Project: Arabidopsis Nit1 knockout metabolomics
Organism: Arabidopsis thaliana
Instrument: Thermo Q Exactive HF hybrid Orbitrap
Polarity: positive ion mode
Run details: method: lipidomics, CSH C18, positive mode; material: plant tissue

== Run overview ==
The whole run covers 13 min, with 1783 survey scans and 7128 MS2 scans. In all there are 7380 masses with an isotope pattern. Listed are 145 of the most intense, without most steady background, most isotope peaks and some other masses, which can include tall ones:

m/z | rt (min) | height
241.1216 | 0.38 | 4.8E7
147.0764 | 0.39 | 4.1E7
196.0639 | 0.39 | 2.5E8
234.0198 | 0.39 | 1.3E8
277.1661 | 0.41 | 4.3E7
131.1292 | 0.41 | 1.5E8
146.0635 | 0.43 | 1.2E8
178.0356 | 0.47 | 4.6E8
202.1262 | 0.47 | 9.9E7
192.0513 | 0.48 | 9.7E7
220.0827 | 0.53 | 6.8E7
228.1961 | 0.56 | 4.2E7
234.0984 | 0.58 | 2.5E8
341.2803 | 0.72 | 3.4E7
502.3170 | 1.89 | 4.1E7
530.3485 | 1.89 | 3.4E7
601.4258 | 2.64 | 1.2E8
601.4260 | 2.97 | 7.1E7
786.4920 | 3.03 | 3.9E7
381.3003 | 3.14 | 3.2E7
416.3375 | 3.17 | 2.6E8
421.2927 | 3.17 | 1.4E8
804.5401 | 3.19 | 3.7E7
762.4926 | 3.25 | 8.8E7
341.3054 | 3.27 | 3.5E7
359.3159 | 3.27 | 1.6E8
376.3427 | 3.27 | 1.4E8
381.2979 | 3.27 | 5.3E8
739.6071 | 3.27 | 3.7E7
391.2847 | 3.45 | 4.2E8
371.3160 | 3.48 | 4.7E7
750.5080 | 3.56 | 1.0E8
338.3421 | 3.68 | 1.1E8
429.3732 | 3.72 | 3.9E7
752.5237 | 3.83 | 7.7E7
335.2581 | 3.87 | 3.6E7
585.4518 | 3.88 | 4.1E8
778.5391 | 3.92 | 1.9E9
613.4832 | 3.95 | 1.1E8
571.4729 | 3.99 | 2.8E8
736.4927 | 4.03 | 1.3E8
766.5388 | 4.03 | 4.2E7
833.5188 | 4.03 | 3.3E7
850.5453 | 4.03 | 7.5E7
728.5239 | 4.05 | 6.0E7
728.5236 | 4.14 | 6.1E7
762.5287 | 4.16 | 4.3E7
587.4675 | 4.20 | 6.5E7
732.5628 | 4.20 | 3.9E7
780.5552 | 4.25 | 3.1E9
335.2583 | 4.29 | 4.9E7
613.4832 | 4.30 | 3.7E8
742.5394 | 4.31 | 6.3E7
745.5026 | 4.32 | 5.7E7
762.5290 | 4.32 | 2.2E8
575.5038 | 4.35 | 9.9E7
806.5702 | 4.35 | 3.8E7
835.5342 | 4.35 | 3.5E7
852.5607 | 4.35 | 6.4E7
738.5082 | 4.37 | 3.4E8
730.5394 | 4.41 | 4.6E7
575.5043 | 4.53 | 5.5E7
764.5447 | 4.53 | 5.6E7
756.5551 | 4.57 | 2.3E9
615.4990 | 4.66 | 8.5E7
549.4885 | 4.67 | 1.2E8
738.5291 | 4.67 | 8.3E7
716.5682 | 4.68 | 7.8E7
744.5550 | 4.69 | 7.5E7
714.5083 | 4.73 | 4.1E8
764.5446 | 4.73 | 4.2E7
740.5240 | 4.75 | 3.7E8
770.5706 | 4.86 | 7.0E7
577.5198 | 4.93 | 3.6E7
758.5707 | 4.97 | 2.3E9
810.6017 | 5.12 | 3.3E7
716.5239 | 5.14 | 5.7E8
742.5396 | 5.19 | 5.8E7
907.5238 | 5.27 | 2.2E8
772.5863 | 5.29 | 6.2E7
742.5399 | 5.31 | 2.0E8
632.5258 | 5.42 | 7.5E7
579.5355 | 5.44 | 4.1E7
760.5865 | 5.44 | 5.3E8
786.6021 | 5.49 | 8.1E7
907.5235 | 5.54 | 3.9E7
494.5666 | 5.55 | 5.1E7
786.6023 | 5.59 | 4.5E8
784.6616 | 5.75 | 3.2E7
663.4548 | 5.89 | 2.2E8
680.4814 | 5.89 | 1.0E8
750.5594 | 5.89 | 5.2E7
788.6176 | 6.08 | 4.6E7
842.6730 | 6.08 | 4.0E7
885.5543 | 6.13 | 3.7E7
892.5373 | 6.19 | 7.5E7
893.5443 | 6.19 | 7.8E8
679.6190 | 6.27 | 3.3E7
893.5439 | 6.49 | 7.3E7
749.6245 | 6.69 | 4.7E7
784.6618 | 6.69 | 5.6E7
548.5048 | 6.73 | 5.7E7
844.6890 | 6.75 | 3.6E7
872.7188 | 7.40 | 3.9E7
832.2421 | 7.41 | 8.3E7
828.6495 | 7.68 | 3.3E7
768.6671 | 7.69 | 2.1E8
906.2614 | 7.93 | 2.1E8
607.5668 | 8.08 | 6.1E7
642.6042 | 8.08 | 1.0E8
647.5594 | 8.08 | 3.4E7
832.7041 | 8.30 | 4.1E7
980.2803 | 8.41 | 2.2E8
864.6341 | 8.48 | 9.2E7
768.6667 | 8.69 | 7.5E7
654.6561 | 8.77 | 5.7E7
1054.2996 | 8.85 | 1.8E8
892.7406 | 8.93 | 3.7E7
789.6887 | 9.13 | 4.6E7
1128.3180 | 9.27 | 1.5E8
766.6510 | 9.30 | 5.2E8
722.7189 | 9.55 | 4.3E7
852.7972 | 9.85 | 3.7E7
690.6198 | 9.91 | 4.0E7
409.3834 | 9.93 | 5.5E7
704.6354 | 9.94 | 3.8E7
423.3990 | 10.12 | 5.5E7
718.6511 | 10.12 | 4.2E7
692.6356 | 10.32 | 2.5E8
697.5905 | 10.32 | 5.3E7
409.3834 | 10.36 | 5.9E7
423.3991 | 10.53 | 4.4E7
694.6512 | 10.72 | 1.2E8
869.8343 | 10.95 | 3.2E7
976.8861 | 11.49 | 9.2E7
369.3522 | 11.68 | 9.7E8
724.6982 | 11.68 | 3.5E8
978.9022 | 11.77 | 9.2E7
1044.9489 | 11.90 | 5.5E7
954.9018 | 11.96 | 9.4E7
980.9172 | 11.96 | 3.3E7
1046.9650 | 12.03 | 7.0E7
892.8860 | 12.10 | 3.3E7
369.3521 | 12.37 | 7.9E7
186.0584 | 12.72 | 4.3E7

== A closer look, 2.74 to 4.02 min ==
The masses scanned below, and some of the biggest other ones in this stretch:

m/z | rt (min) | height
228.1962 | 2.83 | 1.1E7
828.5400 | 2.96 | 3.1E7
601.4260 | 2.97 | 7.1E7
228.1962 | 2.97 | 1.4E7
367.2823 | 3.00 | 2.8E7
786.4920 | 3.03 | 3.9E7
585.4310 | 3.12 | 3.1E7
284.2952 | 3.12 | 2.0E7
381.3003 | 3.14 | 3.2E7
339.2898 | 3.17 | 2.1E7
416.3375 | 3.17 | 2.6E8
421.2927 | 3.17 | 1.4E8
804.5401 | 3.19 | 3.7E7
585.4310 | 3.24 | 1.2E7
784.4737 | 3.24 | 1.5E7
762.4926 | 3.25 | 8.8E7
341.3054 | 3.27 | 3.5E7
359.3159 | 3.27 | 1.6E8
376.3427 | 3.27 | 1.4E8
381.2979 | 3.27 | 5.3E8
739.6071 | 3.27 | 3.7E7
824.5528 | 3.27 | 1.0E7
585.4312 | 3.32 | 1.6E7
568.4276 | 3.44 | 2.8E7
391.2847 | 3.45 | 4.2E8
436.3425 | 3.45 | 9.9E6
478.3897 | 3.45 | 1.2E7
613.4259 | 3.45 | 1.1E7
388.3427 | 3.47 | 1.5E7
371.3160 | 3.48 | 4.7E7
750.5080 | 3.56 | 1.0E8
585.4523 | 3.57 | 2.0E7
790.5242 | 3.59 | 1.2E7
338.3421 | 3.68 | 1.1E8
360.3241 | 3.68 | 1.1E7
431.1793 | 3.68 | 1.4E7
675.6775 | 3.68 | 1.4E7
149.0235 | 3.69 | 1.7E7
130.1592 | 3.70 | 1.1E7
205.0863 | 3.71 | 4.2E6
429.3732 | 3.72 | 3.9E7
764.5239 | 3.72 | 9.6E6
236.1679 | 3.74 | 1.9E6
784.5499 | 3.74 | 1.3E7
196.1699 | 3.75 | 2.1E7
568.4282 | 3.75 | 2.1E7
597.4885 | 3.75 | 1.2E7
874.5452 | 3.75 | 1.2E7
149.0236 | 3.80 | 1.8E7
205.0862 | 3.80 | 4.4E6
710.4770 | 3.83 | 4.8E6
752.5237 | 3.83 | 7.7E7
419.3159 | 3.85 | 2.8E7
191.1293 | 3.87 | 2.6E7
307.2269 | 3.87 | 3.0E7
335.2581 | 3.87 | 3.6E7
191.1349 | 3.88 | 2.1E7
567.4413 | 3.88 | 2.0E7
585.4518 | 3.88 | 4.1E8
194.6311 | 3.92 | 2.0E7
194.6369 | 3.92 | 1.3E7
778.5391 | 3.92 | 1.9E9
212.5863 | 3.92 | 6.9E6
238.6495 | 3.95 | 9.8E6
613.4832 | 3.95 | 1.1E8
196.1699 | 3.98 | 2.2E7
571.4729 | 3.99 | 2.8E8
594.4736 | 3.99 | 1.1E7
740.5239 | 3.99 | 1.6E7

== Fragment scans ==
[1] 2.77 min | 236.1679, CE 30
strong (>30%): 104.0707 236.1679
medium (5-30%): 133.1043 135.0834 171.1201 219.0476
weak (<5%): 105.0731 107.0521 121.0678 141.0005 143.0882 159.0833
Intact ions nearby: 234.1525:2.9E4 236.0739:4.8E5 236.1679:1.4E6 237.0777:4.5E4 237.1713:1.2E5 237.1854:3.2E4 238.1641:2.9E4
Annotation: Candidate ion formulas, none certain: C11H26NO2S+, score 0.70. If C11H26NO2S+: assigned product ions: 171.1201 C10H19S+, 135.0834 C6H15OS+, 133.1043 C7H17S+, 104.0707 C4H10NO2+.

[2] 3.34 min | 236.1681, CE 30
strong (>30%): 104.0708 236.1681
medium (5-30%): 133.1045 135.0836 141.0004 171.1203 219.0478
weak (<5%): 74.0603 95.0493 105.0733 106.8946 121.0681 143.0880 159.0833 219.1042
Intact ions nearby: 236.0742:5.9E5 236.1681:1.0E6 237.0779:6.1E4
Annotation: Candidate ion formulas, none certain: C11H26NO2S+, score 0.56. If right, neutral C11H25NO2S, [M+H]+. If C11H26NO2S+: assigned ions: 171.1203 C10H19S+, 135.0836 C6H15OS+, 133.1045 C7H17S+, 104.0708 C4H10NO2+.

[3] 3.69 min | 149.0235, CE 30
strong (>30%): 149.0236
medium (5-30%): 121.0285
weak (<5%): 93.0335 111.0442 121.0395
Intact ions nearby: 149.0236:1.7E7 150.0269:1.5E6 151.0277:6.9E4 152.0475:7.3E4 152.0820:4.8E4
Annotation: Composition C8H5O3+; not identified further. Confidence 1.00.
Assigned peaks:
- 149.0236 C8H5O3+ (precursor)
- 121.0285 C7H5O2+
- 93.0335 C6H5O+

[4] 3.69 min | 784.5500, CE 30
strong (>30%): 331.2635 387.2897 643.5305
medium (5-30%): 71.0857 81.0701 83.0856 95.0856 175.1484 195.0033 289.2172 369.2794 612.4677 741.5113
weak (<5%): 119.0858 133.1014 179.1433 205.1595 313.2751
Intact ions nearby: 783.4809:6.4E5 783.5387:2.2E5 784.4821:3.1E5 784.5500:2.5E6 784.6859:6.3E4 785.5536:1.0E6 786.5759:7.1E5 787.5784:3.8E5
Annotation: Composition C43H79NO9P+; not identified further. Confidence 0.98. Class: Glycerophospholipids.
Assigned peaks:
- 643.5305 C41H71O5+
- 387.2897 C25H39O3+
- 369.2794 C25H37O2+
- 331.2635 C22H35O2+
- 313.2751 C19H37O3+
- 289.2172 C19H29O2+
- 205.1595 C14H21O+
- 179.1433 C12H19O+
- 175.1484 C13H19+
- 133.1014 C10H13+
- 119.0858 C9H11+
- 95.0856 C7H11+
- 83.0856 C6H11+
- 81.0701 C6H9+
- 71.0857 C5H11+

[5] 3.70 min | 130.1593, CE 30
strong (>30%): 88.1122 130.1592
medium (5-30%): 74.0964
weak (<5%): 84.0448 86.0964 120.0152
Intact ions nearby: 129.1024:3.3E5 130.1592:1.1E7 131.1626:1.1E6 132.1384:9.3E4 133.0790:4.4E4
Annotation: Composition C8H20N+; not identified further. Confidence 1.00. Class: Organonitrogen compounds.
Assigned peaks:
- 130.1592 C8H20N+ (precursor)
- 88.1122 C5H14N+
- 74.0964 C4H12N+

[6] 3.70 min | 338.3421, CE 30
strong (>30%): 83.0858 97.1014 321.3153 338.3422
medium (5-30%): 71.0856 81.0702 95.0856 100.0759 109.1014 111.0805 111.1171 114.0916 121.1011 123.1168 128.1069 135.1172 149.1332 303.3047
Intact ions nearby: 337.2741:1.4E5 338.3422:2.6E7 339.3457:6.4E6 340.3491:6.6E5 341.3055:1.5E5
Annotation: Composition C22H44NO+; not identified further. Confidence 1.00. Class: Fatty Acyls. Possibly formed in the source.
Assigned peaks:
- 338.3422 C22H44NO+ (precursor)
- 321.3153 C22H41O+
- 303.3047 C22H39+
- 149.1332 C11H17+
- 128.1069 C7H14NO+
- 114.0916 C6H12NO+
- 111.1171 C8H15+
- 111.0805 C7H11O+
- 109.1014 C8H13+
- 100.0759 C5H10NO+
- 97.1014 C7H13+
- 95.0856 C7H11+
- 83.0858 C6H11+
- 81.0702 C6H9+
- 71.0856 C5H11+

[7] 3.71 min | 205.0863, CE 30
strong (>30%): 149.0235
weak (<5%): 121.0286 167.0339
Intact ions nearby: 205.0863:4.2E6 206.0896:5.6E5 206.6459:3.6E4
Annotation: Composition C12H13O3+; not identified further. Possibly formed in the source. Confidence 0.98.
Assigned peaks:
- 149.0235 C8H5O3+

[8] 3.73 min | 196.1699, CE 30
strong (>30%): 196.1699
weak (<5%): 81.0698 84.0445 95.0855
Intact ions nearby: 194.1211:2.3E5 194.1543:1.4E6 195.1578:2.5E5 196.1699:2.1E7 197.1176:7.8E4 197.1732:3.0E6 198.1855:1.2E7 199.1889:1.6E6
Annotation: Composition C12H22NO+; not identified further. Confidence 1.00.
Assigned peaks:
- 196.1699 C12H22NO+ (precursor)
- 95.0855 C7H11+
- 84.0445 C4H6NO+
- 81.0698 C6H9+

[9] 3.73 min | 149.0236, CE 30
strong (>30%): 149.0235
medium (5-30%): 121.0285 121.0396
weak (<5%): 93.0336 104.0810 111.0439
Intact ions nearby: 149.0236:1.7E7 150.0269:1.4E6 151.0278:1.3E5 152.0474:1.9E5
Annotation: Composition C8H5O3+; not identified further. Confidence 1.00.
Assigned peaks:
- 149.0235 C8H5O3+ (precursor)
- 121.0285 C7H5O2+
- 93.0336 C6H5O+

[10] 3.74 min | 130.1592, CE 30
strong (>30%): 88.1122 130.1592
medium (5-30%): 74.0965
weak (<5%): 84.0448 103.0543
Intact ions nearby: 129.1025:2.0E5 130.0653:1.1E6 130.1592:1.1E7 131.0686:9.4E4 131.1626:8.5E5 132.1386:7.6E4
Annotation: Composition C8H20N+; not identified further. Confidence 1.00. Class: Organonitrogen compounds.
Assigned peaks:
- 130.1592 C8H20N+ (precursor)
- 88.1122 C5H14N+
- 74.0965 C4H12N+

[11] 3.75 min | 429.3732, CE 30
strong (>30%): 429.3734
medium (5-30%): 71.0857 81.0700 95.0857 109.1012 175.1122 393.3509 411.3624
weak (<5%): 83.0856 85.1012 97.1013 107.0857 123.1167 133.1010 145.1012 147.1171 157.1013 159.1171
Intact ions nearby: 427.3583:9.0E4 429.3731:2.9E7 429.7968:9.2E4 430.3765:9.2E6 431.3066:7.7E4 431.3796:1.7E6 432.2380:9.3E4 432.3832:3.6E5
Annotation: Ion C29H49O2+, likely [M+H]+ of C29H48O2; structure open. Confidence 0.86. Class: Steroids and steroid derivatives.
Assigned peaks:
- 429.3734 C29H49O2+ (precursor)
- 411.3624 C29H47O+
- 175.1122 C12H15O+
- 159.1171 C12H15+
- 157.1013 C12H13+
- 147.1171 C11H15+
- 145.1012 C11H13+
- 133.1010 C10H13+
- 109.1012 C8H13+
- 107.0857 C8H11+
- 97.1013 C7H13+
- 95.0857 C7H11+
- 85.1012 C6H13+
- 83.0856 C6H11+
- 81.0700 C6H9+
- 71.0857 C5H11+
Possible structures for C29H48O2 [M+H]+ (probability):
- CCC(CCC(C)C1CCC2C3C(=O)C=C4CC(O)CCC4(C)C3CCC12C)C(C)C 0.24
- 6alpha-hydroxystigmast-4-en-3-one, CCC(CCC(C)C1CCC2C3CC(O)C4=CC(=O)CCC4(C)C3CCC12C)C(C)C 0.10
- CCC(CCC(C)C1CCC2C3C(C=O)=C4CC(O)CCC4(C)C3CCC12C)C(C)C 0.05
- none of these 0.61

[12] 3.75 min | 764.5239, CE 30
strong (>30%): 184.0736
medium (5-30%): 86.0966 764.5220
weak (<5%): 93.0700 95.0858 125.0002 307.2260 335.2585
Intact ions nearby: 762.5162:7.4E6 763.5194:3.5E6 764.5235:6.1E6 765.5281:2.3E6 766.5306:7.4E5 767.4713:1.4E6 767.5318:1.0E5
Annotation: Composition C43H75NO8P+; not identified further. Confidence 0.99. Class: Glycerophospholipids.
Assigned peaks:
- 764.5220 C43H75NO8P+ (precursor)
- 184.0736 C5H15NO4P+
- 125.0002 C2H6O4P+
- 86.0966 C5H12N+

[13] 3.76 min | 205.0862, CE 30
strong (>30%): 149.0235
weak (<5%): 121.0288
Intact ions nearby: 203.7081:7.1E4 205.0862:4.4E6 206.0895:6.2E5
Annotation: Composition C12H13O3+; not identified further. Possibly formed in the source. Confidence 1.00.
Assigned peaks:
- 149.0235 C8H5O3+

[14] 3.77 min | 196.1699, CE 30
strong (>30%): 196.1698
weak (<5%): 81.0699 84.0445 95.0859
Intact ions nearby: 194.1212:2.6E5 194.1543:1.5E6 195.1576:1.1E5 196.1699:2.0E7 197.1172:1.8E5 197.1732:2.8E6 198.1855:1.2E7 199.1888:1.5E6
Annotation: Composition C12H22NO+; not identified further. Confidence 1.00.
Assigned peaks:
- 196.1698 C12H22NO+ (precursor)
- 95.0859 C7H11+
- 84.0445 C4H6NO+
- 81.0699 C6H9+

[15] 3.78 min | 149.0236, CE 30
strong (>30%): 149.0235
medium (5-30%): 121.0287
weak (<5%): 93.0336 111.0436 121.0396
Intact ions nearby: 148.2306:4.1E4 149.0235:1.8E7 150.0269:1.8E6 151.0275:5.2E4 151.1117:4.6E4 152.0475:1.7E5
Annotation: Composition C8H5O3+; not identified further. Confidence 1.00.
Assigned peaks:
- 149.0235 C8H5O3+ (precursor)
- 121.0287 C7H5O2+
- 93.0336 C6H5O+

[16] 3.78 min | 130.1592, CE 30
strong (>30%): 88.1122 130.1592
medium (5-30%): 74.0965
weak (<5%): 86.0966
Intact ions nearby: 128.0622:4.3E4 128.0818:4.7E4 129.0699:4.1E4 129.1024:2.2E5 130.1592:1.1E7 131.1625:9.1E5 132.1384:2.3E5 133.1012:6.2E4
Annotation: Composition C8H20N+; not identified further. Confidence 1.00. Class: Organonitrogen compounds.
Assigned peaks:
- 130.1592 C8H20N+ (precursor)
- 88.1122 C5H14N+
- 74.0965 C4H12N+

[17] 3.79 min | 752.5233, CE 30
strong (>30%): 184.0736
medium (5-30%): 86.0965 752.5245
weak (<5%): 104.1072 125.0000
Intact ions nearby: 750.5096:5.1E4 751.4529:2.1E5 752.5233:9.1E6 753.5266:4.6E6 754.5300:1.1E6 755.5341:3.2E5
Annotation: Lipid PC 34:5 (C42H74NO8P, [M+H]+); chains and positions are not fixed. Confidence 0.99.
Assigned peaks:
- 752.5245 C42H75NO8P+ (precursor)
- 184.0736 C5H15NO4P+
- 125.0000 C2H6O4P+
- 86.0965 C5H12N+

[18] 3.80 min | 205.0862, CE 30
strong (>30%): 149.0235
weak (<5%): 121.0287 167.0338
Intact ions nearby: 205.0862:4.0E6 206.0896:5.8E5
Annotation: Composition C12H13O3+; not identified further. Possibly formed in the source. Confidence 0.99.
Assigned peaks:
- 149.0235 C8H5O3+

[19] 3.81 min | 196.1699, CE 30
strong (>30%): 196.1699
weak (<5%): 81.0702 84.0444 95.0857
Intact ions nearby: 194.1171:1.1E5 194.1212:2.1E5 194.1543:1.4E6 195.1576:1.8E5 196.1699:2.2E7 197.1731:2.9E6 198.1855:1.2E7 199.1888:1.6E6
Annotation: Composition C12H22NO+; not identified further. Confidence 1.00.
Assigned peaks:
- 196.1699 C12H22NO+ (precursor)
- 95.0857 C7H11+
- 84.0444 C4H6NO+
- 81.0702 C6H9+

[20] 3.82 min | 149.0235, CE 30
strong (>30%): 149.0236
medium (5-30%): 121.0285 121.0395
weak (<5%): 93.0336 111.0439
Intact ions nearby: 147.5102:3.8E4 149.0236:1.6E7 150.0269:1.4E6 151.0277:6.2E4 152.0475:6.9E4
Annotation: Composition C8H5O3+; not identified further. Confidence 1.00.
Assigned peaks:
- 149.0236 C8H5O3+ (precursor)
- 121.0285 C7H5O2+
- 93.0336 C6H5O+

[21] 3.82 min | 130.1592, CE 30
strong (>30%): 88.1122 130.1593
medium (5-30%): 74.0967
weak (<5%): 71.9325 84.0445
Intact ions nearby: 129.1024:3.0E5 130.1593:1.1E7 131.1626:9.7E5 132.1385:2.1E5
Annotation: Composition C8H20N+; not identified further. Confidence 1.00. Class: Organonitrogen compounds.
Assigned peaks:
- 130.1593 C8H20N+ (precursor)
- 88.1122 C5H14N+
- 74.0967 C4H12N+

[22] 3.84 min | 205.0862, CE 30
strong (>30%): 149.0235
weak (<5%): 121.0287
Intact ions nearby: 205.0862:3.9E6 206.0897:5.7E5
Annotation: Composition C12H13O3+; not identified further. Possibly formed in the source. Confidence 1.00.
Assigned peaks:
- 149.0235 C8H5O3+

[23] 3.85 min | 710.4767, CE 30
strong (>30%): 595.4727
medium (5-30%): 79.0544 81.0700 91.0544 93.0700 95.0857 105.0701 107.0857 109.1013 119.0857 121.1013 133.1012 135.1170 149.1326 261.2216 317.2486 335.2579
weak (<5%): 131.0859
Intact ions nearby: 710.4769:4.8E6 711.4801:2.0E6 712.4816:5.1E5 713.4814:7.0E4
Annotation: Composition C39H69NO8P+; not identified further. Confidence 0.92. Class: Glycerophospholipids.
Assigned peaks:
- 595.4727 C35H66NO4P+•
- 335.2579 C21H35O3+
- 317.2486 C21H33O2+
- 261.2216 C18H29O+
- 149.1326 C11H17+
- 133.1012 C10H13+
- 131.0859 C10H11+
- 119.0857 C9H11+
- 109.1013 C8H13+
- 107.0857 C8H11+
- 105.0701 C8H9+
- 95.0857 C7H11+
- 93.0700 C7H9+
- 91.0544 C7H7+
- 81.0700 C6H9+
- 79.0544 C6H7+

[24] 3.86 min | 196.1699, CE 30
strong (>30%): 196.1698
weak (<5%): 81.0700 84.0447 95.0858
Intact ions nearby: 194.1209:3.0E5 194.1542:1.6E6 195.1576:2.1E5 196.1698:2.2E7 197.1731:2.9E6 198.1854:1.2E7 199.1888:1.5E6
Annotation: Composition C12H22NO+; not identified further. Confidence 1.00.
Assigned peaks:
- 196.1698 C12H22NO+ (precursor)
- 95.0858 C7H11+
- 84.0447 C4H6NO+
- 81.0700 C6H9+

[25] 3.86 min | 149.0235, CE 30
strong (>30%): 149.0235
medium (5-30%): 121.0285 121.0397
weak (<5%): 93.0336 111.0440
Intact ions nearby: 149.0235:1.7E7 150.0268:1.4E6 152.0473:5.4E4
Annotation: Composition C8H5O3+; not identified further. Confidence 1.00.
Assigned peaks:
- 149.0235 C8H5O3+ (precursor)
- 121.0285 C7H5O2+
- 93.0336 C6H5O+

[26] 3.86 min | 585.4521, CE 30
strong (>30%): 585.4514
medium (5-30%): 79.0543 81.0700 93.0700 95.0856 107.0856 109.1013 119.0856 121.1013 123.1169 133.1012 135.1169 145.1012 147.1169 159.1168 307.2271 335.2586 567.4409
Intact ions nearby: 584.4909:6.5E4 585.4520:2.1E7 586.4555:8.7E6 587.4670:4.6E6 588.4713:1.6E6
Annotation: Composition C37H61O5+; not identified further. Confidence 0.96.
Assigned peaks:
- 585.4514 C37H61O5+ (precursor)
- 567.4409 C37H59O4+
- 335.2586 C21H35O3+
- 307.2271 C19H31O3+
- 159.1168 C12H15+
- 147.1169 C11H15+
- 145.1012 C11H13+
- 133.1012 C10H13+
- 119.0856 C9H11+
- 109.1013 C8H13+
- 107.0856 C8H11+
- 95.0856 C7H11+
- 93.0700 C7H9+
- 81.0700 C6H9+
- 79.0543 C6H7+

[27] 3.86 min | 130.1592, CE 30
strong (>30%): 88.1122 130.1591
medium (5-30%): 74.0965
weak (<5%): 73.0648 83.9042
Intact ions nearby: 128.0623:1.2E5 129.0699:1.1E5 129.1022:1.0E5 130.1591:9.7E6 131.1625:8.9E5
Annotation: Composition C8H20N+; not identified further. Confidence 1.00. Class: Organonitrogen compounds.
Assigned peaks:
- 130.1591 C8H20N+ (precursor)
- 88.1122 C5H14N+
- 74.0965 C4H12N+

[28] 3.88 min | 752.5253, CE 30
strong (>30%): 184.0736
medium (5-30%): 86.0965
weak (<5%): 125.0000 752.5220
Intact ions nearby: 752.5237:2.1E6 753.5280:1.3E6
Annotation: Lipid PC 34:5 (C42H74NO8P, [M+H]+); chains and positions are not fixed. Confidence 0.99.
Assigned peaks:
- 752.5220 C42H75NO8P+ (precursor)
- 184.0736 C5H15NO4P+
- 125.0000 C2H6O4P+
- 86.0965 C5H12N+

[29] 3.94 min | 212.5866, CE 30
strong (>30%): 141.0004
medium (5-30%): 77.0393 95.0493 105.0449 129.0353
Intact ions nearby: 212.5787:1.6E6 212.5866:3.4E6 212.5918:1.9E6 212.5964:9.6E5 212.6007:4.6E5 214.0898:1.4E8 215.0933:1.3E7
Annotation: No confident match or formula. The spectrum may be mixed.

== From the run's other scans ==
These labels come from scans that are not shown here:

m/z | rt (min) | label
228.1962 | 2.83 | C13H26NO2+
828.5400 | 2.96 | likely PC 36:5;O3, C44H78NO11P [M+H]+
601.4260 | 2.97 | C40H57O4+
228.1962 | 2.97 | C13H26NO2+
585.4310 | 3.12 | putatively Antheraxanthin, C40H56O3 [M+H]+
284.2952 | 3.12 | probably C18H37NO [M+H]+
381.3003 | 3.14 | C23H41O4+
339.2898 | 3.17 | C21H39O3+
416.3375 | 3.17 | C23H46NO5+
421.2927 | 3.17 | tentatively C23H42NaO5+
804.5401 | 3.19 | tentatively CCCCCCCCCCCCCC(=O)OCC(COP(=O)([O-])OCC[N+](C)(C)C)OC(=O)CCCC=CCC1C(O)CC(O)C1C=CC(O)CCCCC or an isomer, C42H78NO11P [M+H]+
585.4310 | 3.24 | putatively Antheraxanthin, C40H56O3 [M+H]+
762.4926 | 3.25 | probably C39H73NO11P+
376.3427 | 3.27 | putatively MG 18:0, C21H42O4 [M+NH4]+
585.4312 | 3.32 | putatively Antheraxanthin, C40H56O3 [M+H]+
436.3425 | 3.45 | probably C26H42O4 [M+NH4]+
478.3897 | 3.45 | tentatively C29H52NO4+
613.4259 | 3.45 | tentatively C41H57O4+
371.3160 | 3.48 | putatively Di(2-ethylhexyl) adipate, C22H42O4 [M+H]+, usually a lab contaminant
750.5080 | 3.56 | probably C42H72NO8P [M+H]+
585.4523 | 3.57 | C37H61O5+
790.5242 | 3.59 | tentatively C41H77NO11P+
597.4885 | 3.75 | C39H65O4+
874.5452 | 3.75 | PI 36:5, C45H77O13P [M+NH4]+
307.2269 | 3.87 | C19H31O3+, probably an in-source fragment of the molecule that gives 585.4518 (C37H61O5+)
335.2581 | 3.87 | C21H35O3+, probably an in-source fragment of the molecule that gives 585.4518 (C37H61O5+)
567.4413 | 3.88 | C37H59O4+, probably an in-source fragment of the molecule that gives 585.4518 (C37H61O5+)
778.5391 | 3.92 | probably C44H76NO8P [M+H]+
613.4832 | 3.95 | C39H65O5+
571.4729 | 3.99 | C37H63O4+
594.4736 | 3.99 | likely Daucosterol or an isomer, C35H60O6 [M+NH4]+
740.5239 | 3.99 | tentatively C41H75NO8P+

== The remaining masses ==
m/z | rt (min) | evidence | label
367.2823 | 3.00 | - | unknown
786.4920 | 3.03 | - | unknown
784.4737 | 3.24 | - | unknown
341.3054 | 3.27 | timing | probably [M+H-H2O]+ of the molecule that gives 376.3427 (putatively MG 18:0)
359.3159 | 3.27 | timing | probably [M+H]+ of the molecule that gives 376.3427 (putatively MG 18:0)
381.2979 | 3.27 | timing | probably [M+Na]+ of the molecule that gives 376.3427 (putatively MG 18:0)
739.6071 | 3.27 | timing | probably [2M+Na]+ of the molecule that gives 376.3427 (putatively MG 18:0)
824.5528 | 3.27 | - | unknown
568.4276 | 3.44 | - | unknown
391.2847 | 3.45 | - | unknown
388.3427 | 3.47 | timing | probably [M+NH4]+ of the molecule that gives 371.3160 (putatively Di(2-ethylhexyl) adipate), usually a lab contaminant
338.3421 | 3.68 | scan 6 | C22H44NO+, which with 360.3241 and 675.6775 fits [M+H]+ of C22H43NO
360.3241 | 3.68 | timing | probably [M+Na]+ of the molecule that gives 338.3421 (C22H43NO)
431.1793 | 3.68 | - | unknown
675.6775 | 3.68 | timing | probably [2M+H]+ of the molecule that gives 338.3421 (C22H43NO)
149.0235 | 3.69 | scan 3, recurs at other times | C8H5O3+ (perhaps background, or a peak's tail)
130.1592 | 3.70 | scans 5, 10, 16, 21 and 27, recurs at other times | C8H20N+ (perhaps background, or a peak's tail)
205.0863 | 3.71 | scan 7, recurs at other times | C12H13O3+ (perhaps background, or a peak's tail)
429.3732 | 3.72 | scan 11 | probably C29H48O2 [M+H]+
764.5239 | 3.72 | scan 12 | C43H75NO8P+
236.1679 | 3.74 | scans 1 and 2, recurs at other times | unknown (perhaps background, or a peak's tail)
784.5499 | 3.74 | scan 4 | C43H79NO9P+
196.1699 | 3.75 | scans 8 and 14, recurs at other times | C12H22NO+ (perhaps background, or a peak's tail)
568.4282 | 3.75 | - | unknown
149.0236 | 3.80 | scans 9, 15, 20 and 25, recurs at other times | C8H5O3+ (perhaps background, or a peak's tail)
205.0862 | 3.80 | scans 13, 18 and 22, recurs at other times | C12H13O3+ (perhaps background, or a peak's tail)
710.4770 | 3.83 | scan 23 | C39H69NO8P+
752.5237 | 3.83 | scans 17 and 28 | PC 34:5, C42H74NO8P [M+H]+
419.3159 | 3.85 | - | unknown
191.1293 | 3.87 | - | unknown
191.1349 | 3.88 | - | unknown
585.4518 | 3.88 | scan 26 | C37H61O5+
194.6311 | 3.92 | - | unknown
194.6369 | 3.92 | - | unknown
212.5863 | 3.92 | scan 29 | unknown
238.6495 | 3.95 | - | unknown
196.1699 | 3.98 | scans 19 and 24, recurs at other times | C12H22NO+ (perhaps background, or a peak's tail)

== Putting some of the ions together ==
- At 3.27 min, 5 masses probably come from one molecule, putatively MG 18:0 (C21H42O4): 376.3427 [M+NH4]+, 359.3159 [M+H]+, 381.2979 [M+Na]+, 341.3054 [M+H-H2O]+ and 739.6071 [2M+Na]+.
- At 3.48 min, 2 masses probably come from one molecule, putatively Di(2-ethylhexyl) adipate (C22H42O4), usually a lab contaminant: 371.3160 [M+H]+ and 388.3427 [M+NH4]+.
- At 3.68 min, 3 masses probably come from one molecule, C22H43NO: 338.3421 [M+H]+, 360.3241 [M+Na]+ and 675.6775 [2M+H]+.